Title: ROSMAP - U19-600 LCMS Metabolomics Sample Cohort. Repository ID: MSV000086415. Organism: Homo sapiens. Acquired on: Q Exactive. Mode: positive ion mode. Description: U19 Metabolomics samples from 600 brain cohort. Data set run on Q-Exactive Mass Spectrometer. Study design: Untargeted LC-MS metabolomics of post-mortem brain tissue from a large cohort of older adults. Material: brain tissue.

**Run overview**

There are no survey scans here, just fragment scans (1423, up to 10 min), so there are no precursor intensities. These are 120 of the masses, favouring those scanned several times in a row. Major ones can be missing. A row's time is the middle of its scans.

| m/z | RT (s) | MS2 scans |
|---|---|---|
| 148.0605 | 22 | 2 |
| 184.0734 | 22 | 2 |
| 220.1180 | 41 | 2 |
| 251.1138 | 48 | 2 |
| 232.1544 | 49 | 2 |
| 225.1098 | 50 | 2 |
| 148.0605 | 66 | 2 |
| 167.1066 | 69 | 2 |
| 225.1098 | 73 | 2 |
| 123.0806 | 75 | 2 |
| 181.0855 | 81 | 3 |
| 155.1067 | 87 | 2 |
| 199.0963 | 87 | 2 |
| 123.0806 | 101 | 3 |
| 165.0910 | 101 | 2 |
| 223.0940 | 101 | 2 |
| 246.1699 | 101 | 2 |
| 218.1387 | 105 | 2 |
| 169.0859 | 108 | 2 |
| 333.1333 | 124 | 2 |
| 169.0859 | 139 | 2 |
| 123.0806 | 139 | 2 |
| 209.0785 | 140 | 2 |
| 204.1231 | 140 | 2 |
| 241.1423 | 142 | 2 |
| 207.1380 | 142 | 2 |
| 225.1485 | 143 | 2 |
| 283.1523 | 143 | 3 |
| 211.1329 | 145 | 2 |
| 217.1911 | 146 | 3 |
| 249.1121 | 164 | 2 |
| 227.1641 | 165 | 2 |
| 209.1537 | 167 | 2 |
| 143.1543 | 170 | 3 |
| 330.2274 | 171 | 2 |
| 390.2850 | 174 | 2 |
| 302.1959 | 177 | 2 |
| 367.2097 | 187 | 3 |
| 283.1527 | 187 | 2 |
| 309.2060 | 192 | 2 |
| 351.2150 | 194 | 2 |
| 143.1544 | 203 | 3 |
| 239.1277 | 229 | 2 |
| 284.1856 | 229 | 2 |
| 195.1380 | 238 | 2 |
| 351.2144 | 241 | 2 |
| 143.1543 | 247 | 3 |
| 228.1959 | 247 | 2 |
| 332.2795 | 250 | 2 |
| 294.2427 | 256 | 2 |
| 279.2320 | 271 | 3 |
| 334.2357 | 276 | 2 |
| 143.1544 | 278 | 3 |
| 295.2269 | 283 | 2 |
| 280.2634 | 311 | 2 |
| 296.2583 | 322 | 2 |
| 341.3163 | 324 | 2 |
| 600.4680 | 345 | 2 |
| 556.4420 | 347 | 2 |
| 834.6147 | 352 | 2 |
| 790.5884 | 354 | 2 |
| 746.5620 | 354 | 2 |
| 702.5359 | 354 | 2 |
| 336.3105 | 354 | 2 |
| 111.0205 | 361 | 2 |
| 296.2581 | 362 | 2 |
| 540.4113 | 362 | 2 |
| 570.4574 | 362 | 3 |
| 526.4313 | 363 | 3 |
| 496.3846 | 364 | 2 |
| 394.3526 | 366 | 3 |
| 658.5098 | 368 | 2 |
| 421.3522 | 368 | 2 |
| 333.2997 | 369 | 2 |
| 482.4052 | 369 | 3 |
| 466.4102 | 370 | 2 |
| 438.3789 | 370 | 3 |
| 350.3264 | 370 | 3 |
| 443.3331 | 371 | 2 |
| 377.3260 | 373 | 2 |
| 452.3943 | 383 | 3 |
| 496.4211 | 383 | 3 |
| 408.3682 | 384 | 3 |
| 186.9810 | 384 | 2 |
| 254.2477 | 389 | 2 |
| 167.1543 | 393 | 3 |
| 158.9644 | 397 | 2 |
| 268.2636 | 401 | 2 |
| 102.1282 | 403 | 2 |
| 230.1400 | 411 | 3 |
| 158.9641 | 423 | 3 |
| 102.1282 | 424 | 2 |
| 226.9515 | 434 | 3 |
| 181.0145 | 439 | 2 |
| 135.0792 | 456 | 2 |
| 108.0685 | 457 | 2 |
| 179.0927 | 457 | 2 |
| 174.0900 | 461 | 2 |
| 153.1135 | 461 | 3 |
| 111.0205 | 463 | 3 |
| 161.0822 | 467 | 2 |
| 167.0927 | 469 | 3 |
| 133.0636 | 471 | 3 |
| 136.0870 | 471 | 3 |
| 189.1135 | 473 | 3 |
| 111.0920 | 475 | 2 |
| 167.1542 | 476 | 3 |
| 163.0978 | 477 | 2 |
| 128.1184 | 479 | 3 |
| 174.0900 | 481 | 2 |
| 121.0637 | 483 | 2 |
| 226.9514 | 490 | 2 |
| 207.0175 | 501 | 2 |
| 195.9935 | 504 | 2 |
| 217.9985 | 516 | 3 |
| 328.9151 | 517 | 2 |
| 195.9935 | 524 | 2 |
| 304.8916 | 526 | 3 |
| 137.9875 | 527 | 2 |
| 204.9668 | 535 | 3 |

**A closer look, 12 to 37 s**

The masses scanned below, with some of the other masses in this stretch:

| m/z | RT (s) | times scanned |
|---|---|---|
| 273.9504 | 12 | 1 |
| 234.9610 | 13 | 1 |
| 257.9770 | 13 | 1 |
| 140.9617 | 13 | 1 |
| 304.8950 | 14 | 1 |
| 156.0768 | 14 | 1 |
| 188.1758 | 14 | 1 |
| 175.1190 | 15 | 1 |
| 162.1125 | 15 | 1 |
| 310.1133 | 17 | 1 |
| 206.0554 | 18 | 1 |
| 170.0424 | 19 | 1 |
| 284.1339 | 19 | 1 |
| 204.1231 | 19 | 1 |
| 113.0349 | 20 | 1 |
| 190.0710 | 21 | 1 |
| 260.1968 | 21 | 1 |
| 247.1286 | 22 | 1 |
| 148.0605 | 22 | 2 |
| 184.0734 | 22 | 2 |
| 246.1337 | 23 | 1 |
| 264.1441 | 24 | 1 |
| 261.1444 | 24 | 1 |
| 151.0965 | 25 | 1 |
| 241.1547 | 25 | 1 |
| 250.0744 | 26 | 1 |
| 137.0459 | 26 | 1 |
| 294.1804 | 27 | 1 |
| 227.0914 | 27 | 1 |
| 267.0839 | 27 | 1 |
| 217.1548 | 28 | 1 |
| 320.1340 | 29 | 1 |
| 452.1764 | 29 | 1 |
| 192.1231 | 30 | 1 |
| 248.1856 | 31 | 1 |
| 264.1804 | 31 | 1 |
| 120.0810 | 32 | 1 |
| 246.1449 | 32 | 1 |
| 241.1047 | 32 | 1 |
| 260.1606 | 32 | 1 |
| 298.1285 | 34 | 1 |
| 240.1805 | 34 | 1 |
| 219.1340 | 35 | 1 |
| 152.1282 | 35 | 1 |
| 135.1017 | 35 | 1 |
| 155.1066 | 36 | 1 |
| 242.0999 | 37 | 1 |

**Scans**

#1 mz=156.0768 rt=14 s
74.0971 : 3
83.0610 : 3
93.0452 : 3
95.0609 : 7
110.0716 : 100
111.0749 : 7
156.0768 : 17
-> Level 2: histidine | C6H9N3O2 | [M+H]+ | NC(Cc1cnc[nH]1)C(=O)O.
Fragment ions: m/z 83.0610 C4H7N2+ (piece *Cc1cnc[nH]1); m/z 93.0452 C5H5N2+ loss of CH5NO2; m/z 95.0609 C5H7N2+ loss of CH3NO2; m/z 110.0716 C5H8N3+ histidine immonium; m/z 156.0768 C6H10N3O2+ (precursor)

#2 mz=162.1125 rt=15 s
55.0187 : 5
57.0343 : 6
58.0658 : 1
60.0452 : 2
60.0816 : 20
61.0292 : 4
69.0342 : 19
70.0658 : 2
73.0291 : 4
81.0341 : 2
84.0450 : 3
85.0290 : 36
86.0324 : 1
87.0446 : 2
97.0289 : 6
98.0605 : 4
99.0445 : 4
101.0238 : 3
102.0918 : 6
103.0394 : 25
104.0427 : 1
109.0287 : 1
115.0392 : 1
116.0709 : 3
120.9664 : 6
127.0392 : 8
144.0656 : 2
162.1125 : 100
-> The ion is C7H16NO3+.
Fragment ions: m/z 55.0187 C3H3O+; m/z 57.0343 C3H5O+; m/z 60.0452 C2H6NO+; m/z 60.0816 C3H10N+; m/z 61.0292 C2H5O2+; m/z 69.0342 C4H5O+; m/z 70.0658 C4H8N+ loss of C3H8O3; m/z 73.0291 C3H5O2+ loss of C4H11NO; m/z 81.0341 C5H5O+; m/z 84.0450 C4H6NO+; m/z 85.0290 C4H5O2+; m/z 87.0446 C4H7O2+ loss of C3H9NO; m/z 98.0605 C5H8NO+; m/z 99.0445 C5H7O2+; m/z 102.0918 C5H12NO+ loss of C2H4O2; m/z 103.0394 C4H7O3+ loss of C3H9N; m/z 116.0709 C5H10NO2+ loss of C2H6O; m/z 162.1125 C7H16NO3+ (precursor)

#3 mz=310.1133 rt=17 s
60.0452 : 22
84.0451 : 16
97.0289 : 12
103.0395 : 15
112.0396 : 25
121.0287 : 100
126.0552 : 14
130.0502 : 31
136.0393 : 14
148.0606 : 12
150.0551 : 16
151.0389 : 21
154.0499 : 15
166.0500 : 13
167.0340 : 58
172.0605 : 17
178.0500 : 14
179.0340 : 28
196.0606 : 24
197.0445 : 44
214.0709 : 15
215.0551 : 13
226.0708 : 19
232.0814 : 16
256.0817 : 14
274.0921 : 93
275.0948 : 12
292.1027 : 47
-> C11H19NO9, seen as [M+H]+. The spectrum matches N-acetylneuraminate, CC(O)=NC1C(O)CC(O)(C(=O)O)OC1C(O)C(O)CO (MSI level 2). Could also be Aceneuramic acid (CC(=O)NC(C(O)CC(=O)C(=O)O)C(O)C(O)C(O)CO).
Fragment ions: m/z 60.0452 C2H6NO+; m/z 84.0451 C4H6NO+; m/z 103.0395 C4H7O3+; m/z 112.0396 C5H6NO2+; m/z 121.0287 C7H5O2+; m/z 126.0552 C6H8NO2+; m/z 130.0502 C5H8NO3+; m/z 136.0393 C7H6NO2+; m/z 150.0551 C8H8NO2+; m/z 151.0389 C8H7O3+; m/z 154.0499 C7H8NO3+; m/z 166.0500 C8H8NO3+; m/z 167.0340 C8H7O4+; m/z 172.0605 C7H10NO4+; m/z 178.0500 C9H8NO3+; m/z 179.0340 C9H7O4+; m/z 196.0606 C9H10NO4+; m/z 197.0445 C9H9O5+; m/z 214.0709 C9H12NO5+; m/z 215.0551 C9H11O6+; m/z 232.0814 C9H14NO6+ loss of C2H6O3; m/z 256.0817 C11H14NO6+ loss of 3 H2O; m/z 274.0921 C11H16NO7+ loss of 2 H2O; m/z 292.1027 C11H18NO8+ loss of H2O

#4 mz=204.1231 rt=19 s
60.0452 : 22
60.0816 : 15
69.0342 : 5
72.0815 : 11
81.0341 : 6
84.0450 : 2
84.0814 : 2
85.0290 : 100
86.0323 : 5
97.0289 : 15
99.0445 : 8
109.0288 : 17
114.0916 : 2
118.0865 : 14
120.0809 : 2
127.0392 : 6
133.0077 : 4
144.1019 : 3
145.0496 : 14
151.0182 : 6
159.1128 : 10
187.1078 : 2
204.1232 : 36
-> The ion is C9H18NO4+.
Fragment ions: m/z 60.0452 C2H6NO+; m/z 60.0816 C3H10N+; m/z 69.0342 C4H5O+; m/z 72.0815 C4H10N+; m/z 81.0341 C5H5O+; m/z 85.0290 C4H5O2+; m/z 97.0289 C5H5O2+; m/z 99.0445 C5H7O2+; m/z 109.0288 C6H5O2+; m/z 118.0865 C5H12NO2+ loss of C4H6O2; m/z 127.0392 C6H7O3+; m/z 145.0496 C6H9O4+ loss of C3H9N; m/z 204.1232 C9H18NO4+ (precursor)

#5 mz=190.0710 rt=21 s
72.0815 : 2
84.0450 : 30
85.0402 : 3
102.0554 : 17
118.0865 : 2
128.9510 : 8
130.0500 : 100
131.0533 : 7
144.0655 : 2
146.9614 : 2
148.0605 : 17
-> Putatively N-acetyl-dl-glutamic acid (C7H11NO5, [M+H]+): CC(=O)NC(CCC(=O)O)C(=O)O A positional isomer or stereoisomer could give the same spectrum.
Fragment ions: m/z 84.0450 C4H6NO+; m/z 102.0554 C4H8NO2+ loss of C3H4O3; m/z 130.0500 C5H8NO3+ (piece *CC(NC(C)=O)C(=O)O); m/z 144.0655 C6H10NO3+ loss of CH2O2; m/z 148.0605 C5H10NO4+ loss of C2H2O

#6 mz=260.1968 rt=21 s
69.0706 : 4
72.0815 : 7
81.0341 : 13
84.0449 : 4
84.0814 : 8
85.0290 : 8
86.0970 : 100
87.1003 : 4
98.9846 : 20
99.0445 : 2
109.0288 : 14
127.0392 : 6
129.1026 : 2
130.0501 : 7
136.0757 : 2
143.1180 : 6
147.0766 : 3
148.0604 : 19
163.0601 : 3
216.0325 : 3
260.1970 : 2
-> C12H26N3O3+; most likely C12H25N3O3 as [M+H]+. No structure assigned.
Fragment ions: m/z 72.0815 C4H10N+; m/z 81.0341 C5H5O+; m/z 84.0814 C5H10N+; m/z 85.0290 C4H5O2+; m/z 86.0970 C5H12N+; m/z 109.0288 C6H5O2+; m/z 127.0392 C6H7O3+; m/z 130.0501 C5H8NO3+; m/z 143.1180 C7H15N2O+; m/z 260.1970 C12H26N3O3+ (precursor)

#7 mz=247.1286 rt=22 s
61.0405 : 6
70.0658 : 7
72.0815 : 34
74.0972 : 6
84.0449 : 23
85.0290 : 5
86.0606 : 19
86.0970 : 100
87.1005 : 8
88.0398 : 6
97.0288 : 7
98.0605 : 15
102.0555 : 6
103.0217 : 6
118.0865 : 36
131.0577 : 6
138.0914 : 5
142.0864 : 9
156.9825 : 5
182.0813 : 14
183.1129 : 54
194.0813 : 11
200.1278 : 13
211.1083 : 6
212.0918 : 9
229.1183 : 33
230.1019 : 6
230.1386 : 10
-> C10H19N2O5+; most likely C10H18N2O5 as [M+H]+. No structure assigned.
Fragment ions: m/z 70.0658 C4H8N+; m/z 72.0815 C4H10N+; m/z 74.0972 C4H12N+; m/z 84.0449 C4H6NO+; m/z 85.0290 C4H5O2+; m/z 86.0606 C4H8NO+; m/z 86.0970 C5H12N+; m/z 88.0398 C3H6NO2+; m/z 97.0288 C5H5O2+; m/z 98.0605 C5H8NO+; m/z 102.0555 C4H8NO2+; m/z 118.0865 C5H12NO2+; m/z 138.0914 C8H12NO+; m/z 142.0864 C7H12NO2+; m/z 182.0813 C9H12NO3+; m/z 183.1129 C9H15N2O2+ loss of CH2O2 + H2O; m/z 194.0813 C10H12NO3+ loss of 2 H2O + NH3; m/z 211.1083 C10H15N2O3+ loss of 2 H2O; m/z 212.0918 C10H14NO4+ loss of H2O + NH3; m/z 229.1183 C10H17N2O4+ loss of H2O; m/z 230.1019 C10H16NO5+ loss of NH3
Ranked candidates for C10H18N2O5 [M+H]+: H-glu-val-oh, CC(C)C(NC(=O)C(N)CCC(=O)O)C(=O)O, p=49%; gamma-glutamylvaline, CC(C)C(NC(=O)CCC(N)C(=O)O)C(=O)O, p=9%; other, p=42%

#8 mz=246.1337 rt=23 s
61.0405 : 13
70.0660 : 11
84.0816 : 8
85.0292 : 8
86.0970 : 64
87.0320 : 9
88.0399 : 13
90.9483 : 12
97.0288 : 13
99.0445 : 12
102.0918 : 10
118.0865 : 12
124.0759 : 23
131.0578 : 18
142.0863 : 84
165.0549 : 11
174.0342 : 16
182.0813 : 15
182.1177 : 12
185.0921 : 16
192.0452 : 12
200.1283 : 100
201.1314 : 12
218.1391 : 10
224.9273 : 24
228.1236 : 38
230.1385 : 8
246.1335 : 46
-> The ion is C11H20NO5+.
Fragment ions: m/z 70.0660 C4H8N+; m/z 84.0816 C5H10N+; m/z 85.0292 C4H5O2+; m/z 86.0970 C5H12N+; m/z 88.0399 C3H6NO2+; m/z 97.0288 C5H5O2+; m/z 99.0445 C5H7O2+; m/z 102.0918 C5H12NO+; m/z 118.0865 C5H12NO2+; m/z 124.0759 C7H10NO+; m/z 142.0863 C7H12NO2+; m/z 165.0549 C9H9O3+; m/z 182.0813 C9H12NO3+; m/z 182.1177 C10H16NO2+ loss of CH2O2 + H2O; m/z 200.1283 C10H18NO3+ loss of CH2O2; m/z 218.1391 C10H20NO4+ loss of CO; m/z 228.1236 C11H18NO4+ loss of H2O; m/z 246.1335 C11H20NO5+ (precursor)

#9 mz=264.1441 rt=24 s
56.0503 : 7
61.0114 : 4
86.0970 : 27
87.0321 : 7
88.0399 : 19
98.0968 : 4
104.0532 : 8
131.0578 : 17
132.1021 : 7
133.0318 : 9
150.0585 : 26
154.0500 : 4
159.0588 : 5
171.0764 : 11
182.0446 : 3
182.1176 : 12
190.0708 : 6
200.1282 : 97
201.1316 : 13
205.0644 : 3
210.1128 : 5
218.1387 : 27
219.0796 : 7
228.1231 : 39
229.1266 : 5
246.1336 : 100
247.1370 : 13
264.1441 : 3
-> C11H22NO6+; most likely C11H21NO6 as [M+H]+. No structure assigned. Likely class: Carboxylic acids and derivatives.
Fragment ions: m/z 56.0503 C3H6N+; m/z 86.0970 C5H12N+; m/z 88.0399 C3H6NO2+; m/z 132.1021 C6H14NO2+; m/z 182.1176 C10H16NO2+; m/z 190.0708 C7H12NO5+ loss of C4H10O; m/z 200.1282 C10H18NO3+ loss of CH2O2 + H2O; m/z 210.1128 C11H16NO3+ loss of 3 H2O; m/z 218.1387 C10H20NO4+ loss of CH2O2; m/z 228.1231 C11H18NO4+ loss of 2 H2O; m/z 246.1336 C11H20NO5+ loss of H2O; m/z 264.1441 C11H22NO6+ (precursor)
Ranked candidates for C11H21NO6 [M+H]+: CC(C)CC(NCC(=O)C(O)C(O)CO)C(=O)O, p=19%; CC(C)CC(NCC1(O)OCC(O)C1O)C(=O)O (in silico), p=6%; other, p=75%

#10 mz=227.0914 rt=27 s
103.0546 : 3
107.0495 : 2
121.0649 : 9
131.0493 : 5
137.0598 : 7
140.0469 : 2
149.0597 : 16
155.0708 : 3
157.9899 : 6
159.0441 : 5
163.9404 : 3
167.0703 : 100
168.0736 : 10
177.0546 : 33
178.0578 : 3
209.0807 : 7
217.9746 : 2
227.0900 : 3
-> C11H15O5+; most likely C11H14O5 as [M+H]+. No structure assigned.
Fragment ions: m/z 121.0649 C8H9O+; m/z 131.0493 C9H7O+; m/z 137.0598 C8H9O2+ loss of C3H6O3; m/z 149.0597 C9H9O2+ loss of C2H6O3; m/z 159.0441 C10H7O2+; m/z 167.0703 C9H11O3+ loss of C2H4O2; m/z 177.0546 C10H9O3+; m/z 209.0807 C11H13O4+ loss of H2O; m/z 227.0900 C11H15O5+ (precursor)

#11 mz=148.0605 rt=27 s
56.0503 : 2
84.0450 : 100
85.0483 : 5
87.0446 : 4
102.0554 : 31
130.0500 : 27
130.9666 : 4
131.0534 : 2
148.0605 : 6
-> Putatively glutamic acid (C5H9NO4, [M+H]+): NC(CCC(=O)O)C(=O)O.
Fragment ions: m/z 56.0503 C3H6N+ loss of C2H4O4; m/z 84.0450 C4H6NO+ loss of CH2O2 + H2O; m/z 102.0554 C4H8NO2+ loss of CH2O2; m/z 130.0500 C5H8NO3+ loss of H2O; m/z 148.0605 C5H10NO4+ (precursor)

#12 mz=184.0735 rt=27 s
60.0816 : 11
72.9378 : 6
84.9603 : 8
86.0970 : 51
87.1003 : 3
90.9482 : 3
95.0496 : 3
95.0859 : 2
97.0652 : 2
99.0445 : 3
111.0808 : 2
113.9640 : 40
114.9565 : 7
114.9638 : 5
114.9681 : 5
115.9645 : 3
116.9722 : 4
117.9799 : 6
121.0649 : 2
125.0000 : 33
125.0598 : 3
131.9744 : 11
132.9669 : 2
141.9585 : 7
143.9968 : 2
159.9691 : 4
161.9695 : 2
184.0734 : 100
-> The ion is C5H15NO4P+.
Fragment ions: m/z 60.0816 C3H10N+; m/z 86.0970 C5H12N+ loss of H3PO4; m/z 125.0000 C2H6O4P+ loss of C3H9N; m/z 184.0734 C5H15NO4P+ (precursor)

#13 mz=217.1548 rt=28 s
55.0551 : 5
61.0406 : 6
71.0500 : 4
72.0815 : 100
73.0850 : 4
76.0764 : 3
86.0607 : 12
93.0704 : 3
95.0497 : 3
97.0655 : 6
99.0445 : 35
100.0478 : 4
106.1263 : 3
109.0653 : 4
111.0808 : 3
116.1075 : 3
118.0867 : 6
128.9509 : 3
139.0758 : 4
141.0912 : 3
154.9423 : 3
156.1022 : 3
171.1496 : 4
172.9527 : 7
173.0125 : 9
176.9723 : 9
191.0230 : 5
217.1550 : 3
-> C10H21N2O3+; most likely C10H20N2O3 as [M+H]+. No structure assigned.
Fragment ions: m/z 55.0551 C4H7+; m/z 72.0815 C4H10N+; m/z 86.0607 C4H8NO+; m/z 97.0655 C6H9O+; m/z 99.0445 C5H7O2+; m/z 109.0653 C7H9O+; m/z 118.0867 C5H12NO2+ loss of C5H9NO; m/z 139.0758 C8H11O2+; m/z 217.1550 C10H21N2O3+ (precursor)
Ranked candidates for C10H20N2O3 [M+H]+: Valylvaline, CC(C)C(N)C(=O)NC(C(=O)O)C(C)C, p=19%; other, p=81%

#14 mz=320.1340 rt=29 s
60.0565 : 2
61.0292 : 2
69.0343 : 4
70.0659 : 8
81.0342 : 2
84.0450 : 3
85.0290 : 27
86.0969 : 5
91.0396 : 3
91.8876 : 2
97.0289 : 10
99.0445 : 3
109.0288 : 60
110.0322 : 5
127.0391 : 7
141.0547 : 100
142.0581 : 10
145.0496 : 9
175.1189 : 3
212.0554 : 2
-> C13H22NO8+; most likely C13H18O8 as [M+NH4]+. No structure assigned.
Fragment ions: m/z 69.0343 C4H5O+; m/z 85.0290 C4H5O2+; m/z 97.0289 C5H5O2+; m/z 109.0288 C6H5O2+; m/z 127.0391 C6H7O3+; m/z 141.0547 C7H9O3+; m/z 145.0496 C6H9O4+
Ranked candidates for C13H18O8 [M+NH4]+: Methoxybenzenediol + O-Hex, COc1cc(O)ccc1OC1OC(CO)C(O)C(O)C1O, p=26%; COc1cc(O)cc(OC2OC(CO)C(O)C(O)C2O)c1, p=13%; Tachioside, COc1cc(OC2OC(CO)C(O)C(O)C2O)ccc1O, p=12%; COc1ccc(O)c(OC2OC(CO)C(O)C(O)C2O)c1, p=7%; COc1c(O)cccc1OC1OC(CO)C(O)C(O)C1O, p=6%; other, p=36%

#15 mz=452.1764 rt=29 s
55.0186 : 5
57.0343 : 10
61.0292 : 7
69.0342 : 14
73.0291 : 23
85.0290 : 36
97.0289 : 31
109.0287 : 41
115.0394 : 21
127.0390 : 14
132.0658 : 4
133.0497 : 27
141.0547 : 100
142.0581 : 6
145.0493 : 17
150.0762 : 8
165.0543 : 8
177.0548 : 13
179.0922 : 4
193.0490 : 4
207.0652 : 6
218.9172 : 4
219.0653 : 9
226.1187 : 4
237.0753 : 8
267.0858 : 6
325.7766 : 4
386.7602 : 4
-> C18H30NO12+; most likely C18H26O12 as [M+NH4]+. No structure assigned.
Fragment ions: m/z 55.0186 C3H3O+; m/z 57.0343 C3H5O+; m/z 61.0292 C2H5O2+; m/z 69.0342 C4H5O+; m/z 73.0291 C3H5O2+; m/z 85.0290 C4H5O2+; m/z 97.0289 C5H5O2+; m/z 109.0287 C6H5O2+; m/z 115.0394 C5H7O3+; m/z 127.0390 C6H7O3+; m/z 133.0497 C5H9O4+; m/z 141.0547 C7H9O3+; m/z 145.0493 C6H9O4+; m/z 150.0762 C5H12NO4+; m/z 165.0543 C9H9O3+; m/z 177.0548 C10H9O3+; m/z 179.0922 C7H15O5+; m/z 193.0490 C10H9O4+; m/z 207.0652 C11H11O4+; m/z 219.0653 C12H11O4+; m/z 237.0753 C12H13O5+

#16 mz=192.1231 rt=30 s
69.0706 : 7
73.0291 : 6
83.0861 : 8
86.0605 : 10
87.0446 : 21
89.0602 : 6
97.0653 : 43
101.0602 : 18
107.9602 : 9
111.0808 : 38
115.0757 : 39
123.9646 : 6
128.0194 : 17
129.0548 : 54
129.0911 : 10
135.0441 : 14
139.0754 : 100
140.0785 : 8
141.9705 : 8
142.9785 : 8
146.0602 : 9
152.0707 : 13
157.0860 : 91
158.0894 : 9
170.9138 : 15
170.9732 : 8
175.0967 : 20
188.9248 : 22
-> The ion is C8H18NO4+.
Fragment ions: m/z 69.0706 C5H9+; m/z 73.0291 C3H5O2+; m/z 83.0861 C6H11+; m/z 87.0446 C4H7O2+; m/z 89.0602 C4H9O2+; m/z 97.0653 C6H9O+; m/z 101.0602 C5H9O2+ loss of C3H9NO2; m/z 111.0808 C7H11O+; m/z 115.0757 C6H11O2+ loss of C2H7NO2; m/z 129.0548 C6H9O3+; m/z 129.0911 C7H13O2+ loss of CH5NO2; m/z 139.0754 C8H11O2+ loss of 2 H2O + NH3; m/z 157.0860 C8H13O3+ loss of H2O + NH3; m/z 175.0967 C8H15O4+ loss of NH3

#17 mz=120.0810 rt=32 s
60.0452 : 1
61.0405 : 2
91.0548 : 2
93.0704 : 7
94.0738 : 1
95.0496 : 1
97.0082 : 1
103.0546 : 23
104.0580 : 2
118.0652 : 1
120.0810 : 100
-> The ion is C8H10N+.
Fragment ions: m/z 91.0548 C7H7+ loss of CH3N; m/z 93.0704 C7H9+ loss of HCN; m/z 103.0546 C8H7+ loss of NH3; m/z 120.0810 C8H10N+ (precursor)

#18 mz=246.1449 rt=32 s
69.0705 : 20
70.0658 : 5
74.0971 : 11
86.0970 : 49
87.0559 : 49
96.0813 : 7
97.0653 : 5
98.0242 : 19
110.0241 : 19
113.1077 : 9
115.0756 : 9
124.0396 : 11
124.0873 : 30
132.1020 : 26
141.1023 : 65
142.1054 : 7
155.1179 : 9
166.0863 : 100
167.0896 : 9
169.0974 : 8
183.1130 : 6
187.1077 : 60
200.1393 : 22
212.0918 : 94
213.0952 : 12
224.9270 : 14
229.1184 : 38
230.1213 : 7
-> C10H20N3O4+; most likely C10H19N3O4 as [M+H]+. No structure assigned.
Fragment ions: m/z 69.0705 C5H9+; m/z 70.0658 C4H8N+; m/z 74.0971 C4H12N+; m/z 86.0970 C5H12N+; m/z 87.0559 C3H7N2O+; m/z 96.0813 C6H10N+; m/z 97.0653 C6H9O+; m/z 98.0242 C4H4NO2+; m/z 110.0241 C5H4NO2+; m/z 113.1077 C6H13N2+; m/z 115.0756 C6H11O2+; m/z 124.0396 C6H6NO2+; m/z 124.0873 C6H10N3+; m/z 132.1020 C6H14NO2+; m/z 141.1023 C7H13N2O+; m/z 155.1179 C8H15N2O+ loss of C2H5NO3; m/z 166.0863 C9H12NO2+; m/z 169.0974 C8H13N2O2+ loss of C2H7NO2; m/z 183.1130 C9H15N2O2+ loss of CH5NO2; m/z 187.1077 C8H15N2O3+ loss of C2H5NO; m/z 200.1393 C9H18N3O2+ loss of CH2O2; m/z 229.1184 C10H17N2O4+ loss of NH3
Ranked candidates for C10H19N3O4 [M+H]+: Asparaginyl-Isoleucine, CCC(C)C(NC(=O)C(N)CC(N)=O)C(=O)O, p=18%; Asn-Leu, CC(C)CC(NC(=O)C(N)CC(N)=O)C(=O)O, p=4%; other, p=78%

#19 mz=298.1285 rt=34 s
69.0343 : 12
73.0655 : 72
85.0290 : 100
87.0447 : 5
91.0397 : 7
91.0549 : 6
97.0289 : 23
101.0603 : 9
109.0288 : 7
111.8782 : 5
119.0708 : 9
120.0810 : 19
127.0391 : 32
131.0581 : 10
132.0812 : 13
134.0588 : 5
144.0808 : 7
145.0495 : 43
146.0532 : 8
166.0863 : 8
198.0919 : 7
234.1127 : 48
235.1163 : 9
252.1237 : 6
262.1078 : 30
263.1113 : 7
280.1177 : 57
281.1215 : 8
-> C14H20NO6+; most likely C14H19NO6 as [M+H]+. No structure assigned.
Fragment ions: m/z 69.0343 C4H5O+; m/z 73.0655 C4H9O+; m/z 85.0290 C4H5O2+; m/z 87.0447 C4H7O2+; m/z 91.0397 C3H7O3+; m/z 91.0549 C7H7+; m/z 97.0289 C5H5O2+; m/z 101.0603 C5H9O2+; m/z 109.0288 C6H5O2+; m/z 119.0708 C5H11O3+; m/z 120.0810 C8H10N+; m/z 127.0391 C6H7O3+; m/z 132.0812 C9H10N+; m/z 144.0808 C10H10N+; m/z 145.0495 C6H9O4+; m/z 166.0863 C9H12NO2+; m/z 198.0919 C13H12NO+; m/z 234.1127 C13H16NO3+ loss of CH2O2 + H2O; m/z 252.1237 C13H18NO4+ loss of CH2O2; m/z 262.1078 C14H16NO4+ loss of 2 H2O; m/z 280.1177 C14H18NO5+ loss of H2O
Ranked candidates for C14H19NO6 [M+H]+: OCC1OC(OC2CNc3ccccc32)C(O)C(O)C1O, p=16%; OCC1OC(ON=CCc2ccccc2)C(O)C(O)C1O, p=6%; other, p=78%

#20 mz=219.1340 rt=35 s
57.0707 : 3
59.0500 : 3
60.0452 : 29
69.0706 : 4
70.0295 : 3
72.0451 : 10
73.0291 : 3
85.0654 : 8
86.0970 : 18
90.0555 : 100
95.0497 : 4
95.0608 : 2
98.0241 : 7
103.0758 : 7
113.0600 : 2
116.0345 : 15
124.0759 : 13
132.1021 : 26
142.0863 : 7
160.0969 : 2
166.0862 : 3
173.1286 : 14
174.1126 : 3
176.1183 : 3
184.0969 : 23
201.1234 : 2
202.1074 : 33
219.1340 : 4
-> C9H19N2O4+; most likely C9H18N2O4 as [M+H]+. No structure assigned.
Fragment ions: m/z 60.0452 C2H6NO+; m/z 72.0451 C3H6NO+; m/z 85.0654 C5H9O+; m/z 86.0970 C5H12N+; m/z 90.0555 C3H8NO2+; m/z 95.0497 C6H7O+; m/z 98.0241 C4H4NO2+; m/z 103.0758 C5H11O2+; m/z 116.0345 C4H6NO3+; m/z 124.0759 C7H10NO+; m/z 132.1021 C6H14NO2+ loss of C3H5NO2; m/z 142.0863 C7H12NO2+ loss of C2H7NO2; m/z 173.1286 C8H17N2O2+ loss of CH2O2; m/z 184.0969 C9H14NO3+ loss of H2O + NH3; m/z 202.1074 C9H16NO4+ loss of NH3; m/z 219.1340 C9H19N2O4+ (precursor)
Ranked candidates for C9H18N2O4 [M+H]+: Pantothenamide, CC(C)(CO)C(O)C(=O)NCCC(N)=O, p=47%; CC(C)(CN)C(O)C(=O)NCCC(=O)O, p=4%; other, p=49%

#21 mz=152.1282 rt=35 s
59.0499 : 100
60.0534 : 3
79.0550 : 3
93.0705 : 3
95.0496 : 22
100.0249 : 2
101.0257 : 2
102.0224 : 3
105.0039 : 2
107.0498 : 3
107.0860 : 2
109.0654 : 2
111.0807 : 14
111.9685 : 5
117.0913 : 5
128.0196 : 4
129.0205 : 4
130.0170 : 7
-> C6H18NO3+; most likely C6H14O3 as [M+NH4]+. No structure assigned.
Fragment ions: m/z 59.0499 C3H7O+; m/z 117.0913 C6H13O2+ loss of H2O + NH3
Ranked candidates for C6H14O3 [M+NH4]+: poly(propylene glycol) macromolecule, CC(O)COC(C)CO, p=11%; 1,1'-oxydi-2-propanol, CC(O)COCC(C)O, p=7%; other, p=82%

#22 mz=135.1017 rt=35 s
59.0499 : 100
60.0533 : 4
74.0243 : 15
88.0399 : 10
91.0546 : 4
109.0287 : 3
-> Elutes with scan 21, and the two masses fit one molecule, C6H14O3, as [M+NH4]+ there and [M+H]+ here. So this ion is probably C6H15O3+.
Fragment ions: m/z 59.0499 C3H7O+ loss of C3H8O2

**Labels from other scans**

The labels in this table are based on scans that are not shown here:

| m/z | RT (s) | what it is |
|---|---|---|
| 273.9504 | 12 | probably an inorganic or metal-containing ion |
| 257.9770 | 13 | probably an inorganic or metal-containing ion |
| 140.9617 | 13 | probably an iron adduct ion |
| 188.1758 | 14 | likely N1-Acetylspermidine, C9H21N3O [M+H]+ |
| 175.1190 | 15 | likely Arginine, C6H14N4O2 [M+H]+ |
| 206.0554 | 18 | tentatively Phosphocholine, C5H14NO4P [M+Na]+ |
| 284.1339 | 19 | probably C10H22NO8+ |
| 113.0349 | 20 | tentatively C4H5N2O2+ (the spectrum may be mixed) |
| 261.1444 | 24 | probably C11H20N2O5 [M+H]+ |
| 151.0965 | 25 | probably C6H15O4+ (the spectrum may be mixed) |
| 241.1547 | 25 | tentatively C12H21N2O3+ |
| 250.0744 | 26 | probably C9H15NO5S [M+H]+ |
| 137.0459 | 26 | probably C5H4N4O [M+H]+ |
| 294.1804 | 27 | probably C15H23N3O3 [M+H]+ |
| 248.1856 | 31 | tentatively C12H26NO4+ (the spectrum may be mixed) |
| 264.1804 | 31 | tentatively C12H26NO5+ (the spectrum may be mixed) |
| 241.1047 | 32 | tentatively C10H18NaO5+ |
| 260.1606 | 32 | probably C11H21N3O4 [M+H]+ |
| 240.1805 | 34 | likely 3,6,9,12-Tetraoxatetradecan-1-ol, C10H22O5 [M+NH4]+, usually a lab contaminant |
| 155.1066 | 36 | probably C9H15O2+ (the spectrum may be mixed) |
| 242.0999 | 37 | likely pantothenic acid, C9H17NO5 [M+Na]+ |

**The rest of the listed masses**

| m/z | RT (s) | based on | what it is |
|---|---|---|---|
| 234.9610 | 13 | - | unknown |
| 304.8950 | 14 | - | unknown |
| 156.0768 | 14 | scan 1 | putatively histidine, C6H9N3O2 [M+H]+ |
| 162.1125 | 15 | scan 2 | C7H16NO3+ |
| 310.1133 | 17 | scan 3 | putatively N-acetylneuraminate or an isomer, C11H19NO9 [M+H]+ |
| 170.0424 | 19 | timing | probably [M+Na]+ of the molecule that gives 148.0605 (putatively glutamic acid) |
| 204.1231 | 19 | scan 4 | C9H18NO4+ |
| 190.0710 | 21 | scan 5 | putatively N-acetyl-dl-glutamic acid, C7H11NO5 [M+H]+ |
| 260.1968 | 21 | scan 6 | probably C12H25N3O3 [M+H]+ |
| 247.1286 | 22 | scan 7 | probably C10H18N2O5 [M+H]+ |
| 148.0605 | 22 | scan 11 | putatively glutamic acid, C5H9NO4 [M+H]+ |
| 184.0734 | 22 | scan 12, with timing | probably [M+H]+ of the molecule that gives 206.0554 (tentatively Phosphocholine) |
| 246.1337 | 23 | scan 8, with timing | probably [M+H-H2O]+ of the molecule that gives 264.1441 (C11H21NO6) |
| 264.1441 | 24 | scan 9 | probably C11H21NO6 [M+H]+ |
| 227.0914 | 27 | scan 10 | probably C11H14O5 [M+H]+ |
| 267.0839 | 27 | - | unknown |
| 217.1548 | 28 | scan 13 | probably C10H20N2O3 [M+H]+ |
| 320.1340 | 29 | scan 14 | probably C13H18O8 [M+NH4]+ |
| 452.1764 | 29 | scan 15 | probably C18H26O12 [M+NH4]+ |
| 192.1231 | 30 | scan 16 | C8H18NO4+ |
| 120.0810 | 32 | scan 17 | C8H10N+ |
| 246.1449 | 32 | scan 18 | probably C10H19N3O4 [M+H]+ |
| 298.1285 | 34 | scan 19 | probably C14H19NO6 [M+H]+ |
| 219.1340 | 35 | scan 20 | probably C9H18N2O4 [M+H]+ |
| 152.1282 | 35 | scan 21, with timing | probably [M+NH4]+ of the molecule that gives 135.1017 (C6H14O3) |
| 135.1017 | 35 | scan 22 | probably C6H14O3 [M+H]+ |

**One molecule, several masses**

- At 18 s, 2 masses probably come from one molecule, tentatively Phosphocholine (C5H14NO4P): 206.0554 [M+Na]+ and 184.0734 [M+H]+.
- At 22 s, 2 masses probably come from one molecule, putatively glutamic acid (C5H9NO4): 148.0605 [M+H]+ and 170.0424 [M+Na]+.
- At 24 s, 2 masses probably come from one molecule, C11H21NO6: 264.1441 [M+H]+ and 246.1337 [M+H-H2O]+.
- At 35 s, 2 masses probably come from one molecule, C6H14O3: 135.1017 [M+H]+ and 152.1282 [M+NH4]+.